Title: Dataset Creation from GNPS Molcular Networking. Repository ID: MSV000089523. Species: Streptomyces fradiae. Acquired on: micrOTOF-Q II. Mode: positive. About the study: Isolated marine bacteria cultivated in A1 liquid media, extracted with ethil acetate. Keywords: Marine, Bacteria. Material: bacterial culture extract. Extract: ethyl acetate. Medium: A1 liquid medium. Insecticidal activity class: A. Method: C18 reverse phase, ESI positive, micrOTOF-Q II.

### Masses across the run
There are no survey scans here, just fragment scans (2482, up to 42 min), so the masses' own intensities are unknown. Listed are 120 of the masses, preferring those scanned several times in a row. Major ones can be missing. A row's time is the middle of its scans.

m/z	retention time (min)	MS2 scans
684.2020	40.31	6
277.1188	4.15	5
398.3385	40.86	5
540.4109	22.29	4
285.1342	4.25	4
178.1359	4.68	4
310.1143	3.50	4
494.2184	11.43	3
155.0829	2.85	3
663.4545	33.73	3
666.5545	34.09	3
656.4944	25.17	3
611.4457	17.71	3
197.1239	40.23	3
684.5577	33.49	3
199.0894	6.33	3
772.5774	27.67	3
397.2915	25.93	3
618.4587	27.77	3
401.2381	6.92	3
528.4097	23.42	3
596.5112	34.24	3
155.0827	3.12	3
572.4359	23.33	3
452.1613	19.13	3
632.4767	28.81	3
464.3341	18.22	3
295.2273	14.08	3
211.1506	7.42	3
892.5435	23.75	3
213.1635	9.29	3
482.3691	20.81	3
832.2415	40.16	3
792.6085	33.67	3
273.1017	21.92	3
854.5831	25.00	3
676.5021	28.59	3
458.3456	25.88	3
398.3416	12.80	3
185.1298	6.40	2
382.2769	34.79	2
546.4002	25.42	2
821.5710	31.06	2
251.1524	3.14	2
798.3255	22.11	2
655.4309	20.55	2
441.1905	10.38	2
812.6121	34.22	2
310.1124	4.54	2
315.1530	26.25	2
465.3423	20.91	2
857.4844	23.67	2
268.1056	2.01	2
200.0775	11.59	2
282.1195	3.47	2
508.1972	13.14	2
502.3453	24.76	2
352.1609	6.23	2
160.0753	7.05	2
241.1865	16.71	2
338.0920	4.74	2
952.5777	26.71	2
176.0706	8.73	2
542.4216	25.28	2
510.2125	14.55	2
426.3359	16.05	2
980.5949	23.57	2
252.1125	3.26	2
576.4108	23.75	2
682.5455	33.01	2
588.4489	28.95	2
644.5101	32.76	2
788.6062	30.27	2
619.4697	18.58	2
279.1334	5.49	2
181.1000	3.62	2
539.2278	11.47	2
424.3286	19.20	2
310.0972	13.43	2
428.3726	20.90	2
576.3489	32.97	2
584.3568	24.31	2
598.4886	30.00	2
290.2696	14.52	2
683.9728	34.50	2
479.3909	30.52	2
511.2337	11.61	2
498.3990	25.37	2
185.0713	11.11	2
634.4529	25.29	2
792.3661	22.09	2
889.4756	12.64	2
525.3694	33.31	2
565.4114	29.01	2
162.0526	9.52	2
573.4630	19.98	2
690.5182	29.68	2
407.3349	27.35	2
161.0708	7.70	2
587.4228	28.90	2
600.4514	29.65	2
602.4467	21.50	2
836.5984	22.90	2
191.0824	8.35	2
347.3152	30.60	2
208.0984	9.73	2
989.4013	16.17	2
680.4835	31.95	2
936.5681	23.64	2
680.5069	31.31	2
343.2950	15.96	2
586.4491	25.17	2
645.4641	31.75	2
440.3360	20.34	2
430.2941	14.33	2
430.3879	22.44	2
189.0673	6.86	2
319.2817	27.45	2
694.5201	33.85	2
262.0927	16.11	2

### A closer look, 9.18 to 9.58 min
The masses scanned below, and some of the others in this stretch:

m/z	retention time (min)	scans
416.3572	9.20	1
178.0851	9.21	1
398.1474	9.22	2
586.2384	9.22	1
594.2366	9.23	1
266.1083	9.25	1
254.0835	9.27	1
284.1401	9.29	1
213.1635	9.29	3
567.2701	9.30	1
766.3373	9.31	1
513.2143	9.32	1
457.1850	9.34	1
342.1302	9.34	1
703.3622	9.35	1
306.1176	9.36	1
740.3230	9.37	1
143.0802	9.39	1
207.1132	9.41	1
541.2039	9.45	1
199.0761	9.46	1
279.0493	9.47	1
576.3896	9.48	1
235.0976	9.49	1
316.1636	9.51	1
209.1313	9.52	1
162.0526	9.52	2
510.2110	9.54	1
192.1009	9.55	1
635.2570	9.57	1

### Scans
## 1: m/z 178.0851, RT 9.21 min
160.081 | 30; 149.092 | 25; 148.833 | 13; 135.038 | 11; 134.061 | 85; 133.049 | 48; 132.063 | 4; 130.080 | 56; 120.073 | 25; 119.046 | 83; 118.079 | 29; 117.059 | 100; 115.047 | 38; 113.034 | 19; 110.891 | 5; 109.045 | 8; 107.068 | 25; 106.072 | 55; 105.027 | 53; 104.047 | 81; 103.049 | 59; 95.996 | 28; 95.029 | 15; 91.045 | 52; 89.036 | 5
Tentative composition C10H12NO2+. A better scan would help confirm this. Much of the strong signal is not assigned to this ion.

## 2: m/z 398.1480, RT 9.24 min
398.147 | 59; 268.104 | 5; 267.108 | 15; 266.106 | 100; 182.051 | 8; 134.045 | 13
Ion C16H24N5O5S+, likely [M+H]+ of C16H23N5O5S; structure open. Class: Purine nucleosides.
Chance of each structure for C16H23N5O5S [M+H]+: 2-Methylthioribosyl-trans-zeatin, CSc1nc(NCC=C(C)CO)c2ncn(C3OC(CO)C(O)C3O)c2n1: 0.15 | CSc1nc(NC(O)C=C(C)C)c2ncn(C3OC(CO)C(O)C3O)c2n1: 0.11 | other: 0.74
Assigned peaks: 266.106 C11H16N5OS+ (C5H8O4 lost) | 398.147 C16H24N5O5S+ (precursor)

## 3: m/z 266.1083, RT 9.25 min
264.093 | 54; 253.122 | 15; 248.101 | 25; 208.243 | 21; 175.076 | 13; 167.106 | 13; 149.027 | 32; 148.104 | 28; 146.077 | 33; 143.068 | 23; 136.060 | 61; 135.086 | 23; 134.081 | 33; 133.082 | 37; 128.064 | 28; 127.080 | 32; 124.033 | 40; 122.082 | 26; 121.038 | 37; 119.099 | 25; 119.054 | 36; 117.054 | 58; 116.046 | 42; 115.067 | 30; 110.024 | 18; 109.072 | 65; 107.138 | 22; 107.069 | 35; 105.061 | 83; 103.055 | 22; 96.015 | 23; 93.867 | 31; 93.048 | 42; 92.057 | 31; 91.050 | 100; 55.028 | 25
By mass alone: 107.069 C4H11O3+, 55.028 C2H3N2+.

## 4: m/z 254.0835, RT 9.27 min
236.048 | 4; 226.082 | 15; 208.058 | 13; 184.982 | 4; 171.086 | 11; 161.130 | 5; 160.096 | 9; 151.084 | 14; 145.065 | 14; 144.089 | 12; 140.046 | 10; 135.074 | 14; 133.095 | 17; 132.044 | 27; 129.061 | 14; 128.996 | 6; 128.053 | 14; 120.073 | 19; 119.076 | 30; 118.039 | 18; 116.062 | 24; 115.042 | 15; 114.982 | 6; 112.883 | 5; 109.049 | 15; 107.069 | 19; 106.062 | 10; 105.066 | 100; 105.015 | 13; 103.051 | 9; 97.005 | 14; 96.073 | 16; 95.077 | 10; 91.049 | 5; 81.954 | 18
By mass alone: 133.095 C5H13N2O2+, 107.069 C4H11O3+.

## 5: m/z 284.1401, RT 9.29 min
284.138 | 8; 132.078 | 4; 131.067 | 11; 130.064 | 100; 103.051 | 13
[M+H]+, C16H17N3O2, O=C1NC(Cc2c[nH]c3ccccc23)C(=O)N2CCCC12, cyclo(L-Trp-L-Pro) [level 2]. Compound class: Organic acids and derivatives > Carboxylic acids and derivatives.
Assigned peaks: 103.051 C3H7N2O2+ (C13H11N lost) | 130.064 C9H8N+ indolylmethyl (quinolinium) | 284.138 C16H18N3O2+ (precursor)

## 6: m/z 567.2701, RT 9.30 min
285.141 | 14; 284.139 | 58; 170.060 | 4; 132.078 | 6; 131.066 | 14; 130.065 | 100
Comes out with scan 5, and the two masses fit one molecule, C16H17N3O2, as [M+H]+ there and [2M+H]+ here. That would make the ion C32H35N6O4+.
Assigned peaks: 130.065 C9H8N+ | 170.060 C11H8NO+

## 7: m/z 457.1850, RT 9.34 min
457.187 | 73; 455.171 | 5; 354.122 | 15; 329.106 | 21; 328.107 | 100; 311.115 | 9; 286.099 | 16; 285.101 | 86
Tentative composition C26H25N4O4+. Class: Indoles and derivatives.
Chance of each structure for C26H24N4O4 [M+H]+: 3-hydroxyholyrine A, CC1OC(n2c3ccc(O)cc3c3c4c(c5c6ccccc6[nH]c5c32)CN=C4O)CC(N)C1O: 0.14 | other: 0.86
Assigned peaks: 285.101 C19H13N2O+ (C7H12N2O3 lost) | 286.099 C18H12N3O+ (C8H13NO3 lost) | 329.106 C24H13N2+ | 354.122 C22H16N3O2+ (C4H9NO2 lost) | 457.187 C26H25N4O4+ (precursor)

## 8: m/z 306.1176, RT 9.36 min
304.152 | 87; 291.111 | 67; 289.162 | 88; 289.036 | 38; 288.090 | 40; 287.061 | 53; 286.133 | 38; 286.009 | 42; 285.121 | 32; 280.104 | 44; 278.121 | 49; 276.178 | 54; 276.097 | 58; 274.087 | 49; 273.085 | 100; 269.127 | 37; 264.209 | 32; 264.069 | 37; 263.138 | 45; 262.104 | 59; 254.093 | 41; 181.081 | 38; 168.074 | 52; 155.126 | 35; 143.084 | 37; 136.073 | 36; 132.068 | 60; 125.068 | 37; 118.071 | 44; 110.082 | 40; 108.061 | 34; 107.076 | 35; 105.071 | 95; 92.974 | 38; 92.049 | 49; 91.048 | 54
Tentative composition C16H17N3NaO2+. Another ion of the same compound would help confirm this.

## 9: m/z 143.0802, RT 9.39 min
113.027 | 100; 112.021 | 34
Tentative composition C6H11N2O2+. A better scan would help confirm this. Much of the strong signal is not assigned to this ion.

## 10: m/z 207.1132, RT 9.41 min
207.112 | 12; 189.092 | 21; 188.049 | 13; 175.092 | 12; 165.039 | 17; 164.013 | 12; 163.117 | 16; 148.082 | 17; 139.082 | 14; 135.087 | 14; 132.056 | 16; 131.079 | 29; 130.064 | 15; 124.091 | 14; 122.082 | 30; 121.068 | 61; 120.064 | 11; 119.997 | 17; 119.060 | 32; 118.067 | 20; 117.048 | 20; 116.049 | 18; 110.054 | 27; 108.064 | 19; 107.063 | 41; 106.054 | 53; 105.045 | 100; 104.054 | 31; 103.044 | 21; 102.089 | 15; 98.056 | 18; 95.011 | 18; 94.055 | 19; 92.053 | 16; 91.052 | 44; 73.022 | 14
Tentative composition C11H15N2O2+. Much of the strong signal is not assigned to this ion.

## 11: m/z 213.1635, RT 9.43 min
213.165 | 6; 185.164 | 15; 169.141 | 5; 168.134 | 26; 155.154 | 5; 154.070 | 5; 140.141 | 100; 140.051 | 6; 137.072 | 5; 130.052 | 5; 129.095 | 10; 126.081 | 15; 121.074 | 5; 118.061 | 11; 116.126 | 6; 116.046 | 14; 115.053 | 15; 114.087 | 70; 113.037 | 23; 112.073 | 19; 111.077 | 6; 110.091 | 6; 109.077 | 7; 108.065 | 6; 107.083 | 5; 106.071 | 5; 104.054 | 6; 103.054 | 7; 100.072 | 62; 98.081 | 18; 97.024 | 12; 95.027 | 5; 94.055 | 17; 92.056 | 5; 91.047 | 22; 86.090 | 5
By mass alone: 109.077 C6H9N2+.

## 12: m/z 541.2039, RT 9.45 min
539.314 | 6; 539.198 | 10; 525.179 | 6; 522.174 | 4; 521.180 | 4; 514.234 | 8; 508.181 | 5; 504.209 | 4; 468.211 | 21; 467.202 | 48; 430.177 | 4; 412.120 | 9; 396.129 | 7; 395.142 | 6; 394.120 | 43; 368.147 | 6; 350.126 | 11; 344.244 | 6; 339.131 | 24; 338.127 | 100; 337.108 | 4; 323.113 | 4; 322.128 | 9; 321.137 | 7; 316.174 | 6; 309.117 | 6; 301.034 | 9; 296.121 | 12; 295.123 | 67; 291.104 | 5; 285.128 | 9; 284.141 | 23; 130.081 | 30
Mass differences fit C2H2O3 to 467.202, C8H13NO5 to 338.127.

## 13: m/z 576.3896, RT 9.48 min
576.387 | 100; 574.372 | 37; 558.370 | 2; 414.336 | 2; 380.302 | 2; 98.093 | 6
The ion is C33H54NO7+.

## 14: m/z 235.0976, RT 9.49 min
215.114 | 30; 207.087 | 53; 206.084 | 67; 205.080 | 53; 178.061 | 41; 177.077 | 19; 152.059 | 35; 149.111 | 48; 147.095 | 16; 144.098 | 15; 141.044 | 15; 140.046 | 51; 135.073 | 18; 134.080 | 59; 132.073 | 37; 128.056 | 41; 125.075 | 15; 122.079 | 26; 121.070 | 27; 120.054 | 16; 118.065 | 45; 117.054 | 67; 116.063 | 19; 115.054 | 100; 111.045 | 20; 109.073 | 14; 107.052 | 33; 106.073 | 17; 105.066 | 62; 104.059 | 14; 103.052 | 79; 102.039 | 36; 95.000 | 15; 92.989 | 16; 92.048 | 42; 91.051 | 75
By mass alone: 111.045 C6H7O2+.

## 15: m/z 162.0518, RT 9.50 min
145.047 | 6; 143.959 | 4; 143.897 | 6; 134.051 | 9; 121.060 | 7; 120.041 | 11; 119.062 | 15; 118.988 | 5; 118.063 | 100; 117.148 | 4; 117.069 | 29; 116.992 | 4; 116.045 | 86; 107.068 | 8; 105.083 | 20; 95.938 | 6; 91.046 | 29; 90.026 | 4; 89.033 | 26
Mass differences fit C2H2O to 120.041, CH2O2 to 116.045.

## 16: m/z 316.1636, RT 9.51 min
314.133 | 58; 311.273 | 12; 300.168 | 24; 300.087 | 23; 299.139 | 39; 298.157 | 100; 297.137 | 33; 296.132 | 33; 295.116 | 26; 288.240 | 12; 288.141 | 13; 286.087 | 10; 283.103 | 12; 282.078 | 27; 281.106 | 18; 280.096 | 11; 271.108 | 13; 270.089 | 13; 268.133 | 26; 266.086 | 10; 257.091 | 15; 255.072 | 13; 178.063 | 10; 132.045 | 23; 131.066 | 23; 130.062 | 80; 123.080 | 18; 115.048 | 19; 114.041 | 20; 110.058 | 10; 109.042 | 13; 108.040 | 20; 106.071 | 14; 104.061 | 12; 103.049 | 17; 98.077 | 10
Tentative composition C17H22N3O3+. A better scan would help confirm this.

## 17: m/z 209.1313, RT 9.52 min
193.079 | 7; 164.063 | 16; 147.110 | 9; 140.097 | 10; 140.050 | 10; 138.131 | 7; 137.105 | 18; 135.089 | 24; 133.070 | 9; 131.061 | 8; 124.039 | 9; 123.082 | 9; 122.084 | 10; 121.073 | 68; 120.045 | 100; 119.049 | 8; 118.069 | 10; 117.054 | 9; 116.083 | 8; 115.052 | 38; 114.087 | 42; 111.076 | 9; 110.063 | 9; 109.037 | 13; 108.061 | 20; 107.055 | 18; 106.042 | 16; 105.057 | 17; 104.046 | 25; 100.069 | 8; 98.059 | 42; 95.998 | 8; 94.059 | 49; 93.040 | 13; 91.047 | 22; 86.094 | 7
By mass alone: 147.110 C6H15N2O2+.

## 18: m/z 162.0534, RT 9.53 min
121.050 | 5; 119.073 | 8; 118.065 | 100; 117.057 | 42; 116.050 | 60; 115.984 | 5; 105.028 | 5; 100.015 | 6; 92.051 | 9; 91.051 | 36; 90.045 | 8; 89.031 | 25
Tentatively Indole-3-carboxylic acid, O=C(O)c1c[nH]c2ccccc12 (C9H7NO2, [M+H]+). Class: Indoles and derivatives.
Chance of each structure for C9H7NO2 [M+H]+: Indole-3-carboxylic acid, O=C(O)c1c[nH]c2ccccc12: 0.55 | Indole-2-carboxylic acid, O=C(O)c1cc2ccccc2[nH]1: 0.03 | other: 0.42
Assigned peaks: 116.050 C8H6N+ (CH2O2 lost) | 118.065 C8H8N+ (CO2 lost)

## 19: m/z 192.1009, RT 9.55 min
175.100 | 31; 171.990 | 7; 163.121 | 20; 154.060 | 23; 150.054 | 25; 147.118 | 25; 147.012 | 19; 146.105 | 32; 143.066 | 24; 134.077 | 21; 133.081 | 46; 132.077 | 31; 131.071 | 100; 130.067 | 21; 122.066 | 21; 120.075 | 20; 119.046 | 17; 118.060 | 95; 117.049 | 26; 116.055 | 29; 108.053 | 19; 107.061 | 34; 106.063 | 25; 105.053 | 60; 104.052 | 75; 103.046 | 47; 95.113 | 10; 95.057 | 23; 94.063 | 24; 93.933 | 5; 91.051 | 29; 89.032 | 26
Tentative composition C11H14NO2+. Much of the strong signal is not assigned to this ion.

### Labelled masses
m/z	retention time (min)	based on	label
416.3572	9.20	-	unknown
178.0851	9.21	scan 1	tentatively C10H12NO2+ (the spectrum may be mixed)
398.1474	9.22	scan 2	probably C16H23N5O5S [M+H]+
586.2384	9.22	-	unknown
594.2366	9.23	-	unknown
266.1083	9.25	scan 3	unknown
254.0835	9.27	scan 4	unknown
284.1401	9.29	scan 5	putatively cyclo(L-Trp-L-Pro), C16H17N3O2 [M+H]+
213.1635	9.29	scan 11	unknown
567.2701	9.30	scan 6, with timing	probably [2M+H]+ of the molecule that gives 284.1401 (putatively cyclo(L-Trp-L-Pro))
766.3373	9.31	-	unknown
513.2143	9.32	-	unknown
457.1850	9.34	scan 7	tentatively C26H25N4O4+
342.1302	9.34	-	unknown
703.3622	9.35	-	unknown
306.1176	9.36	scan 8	tentatively C16H17N3NaO2+
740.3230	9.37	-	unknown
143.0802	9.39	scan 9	tentatively C6H11N2O2+ (the spectrum may be mixed)
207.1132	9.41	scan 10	tentatively C11H15N2O2+ (the spectrum may be mixed)
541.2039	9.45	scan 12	unknown
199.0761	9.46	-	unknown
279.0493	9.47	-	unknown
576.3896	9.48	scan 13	probably C33H54NO7+
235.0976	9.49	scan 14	unknown
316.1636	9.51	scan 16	tentatively C17H22N3O3+
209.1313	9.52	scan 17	unknown
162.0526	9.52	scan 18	tentatively Indole-3-carboxylic acid, C9H7NO2 [M+H]+
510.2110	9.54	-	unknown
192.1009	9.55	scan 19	tentatively C11H14NO2+ (the spectrum may be mixed)
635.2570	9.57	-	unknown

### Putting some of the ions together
- At 9.29 min, 2 masses probably come from one molecule, putatively cyclo(L-Trp-L-Pro) (C16H17N3O2): 284.1401 [M+H]+ and 567.2701 [2M+H]+.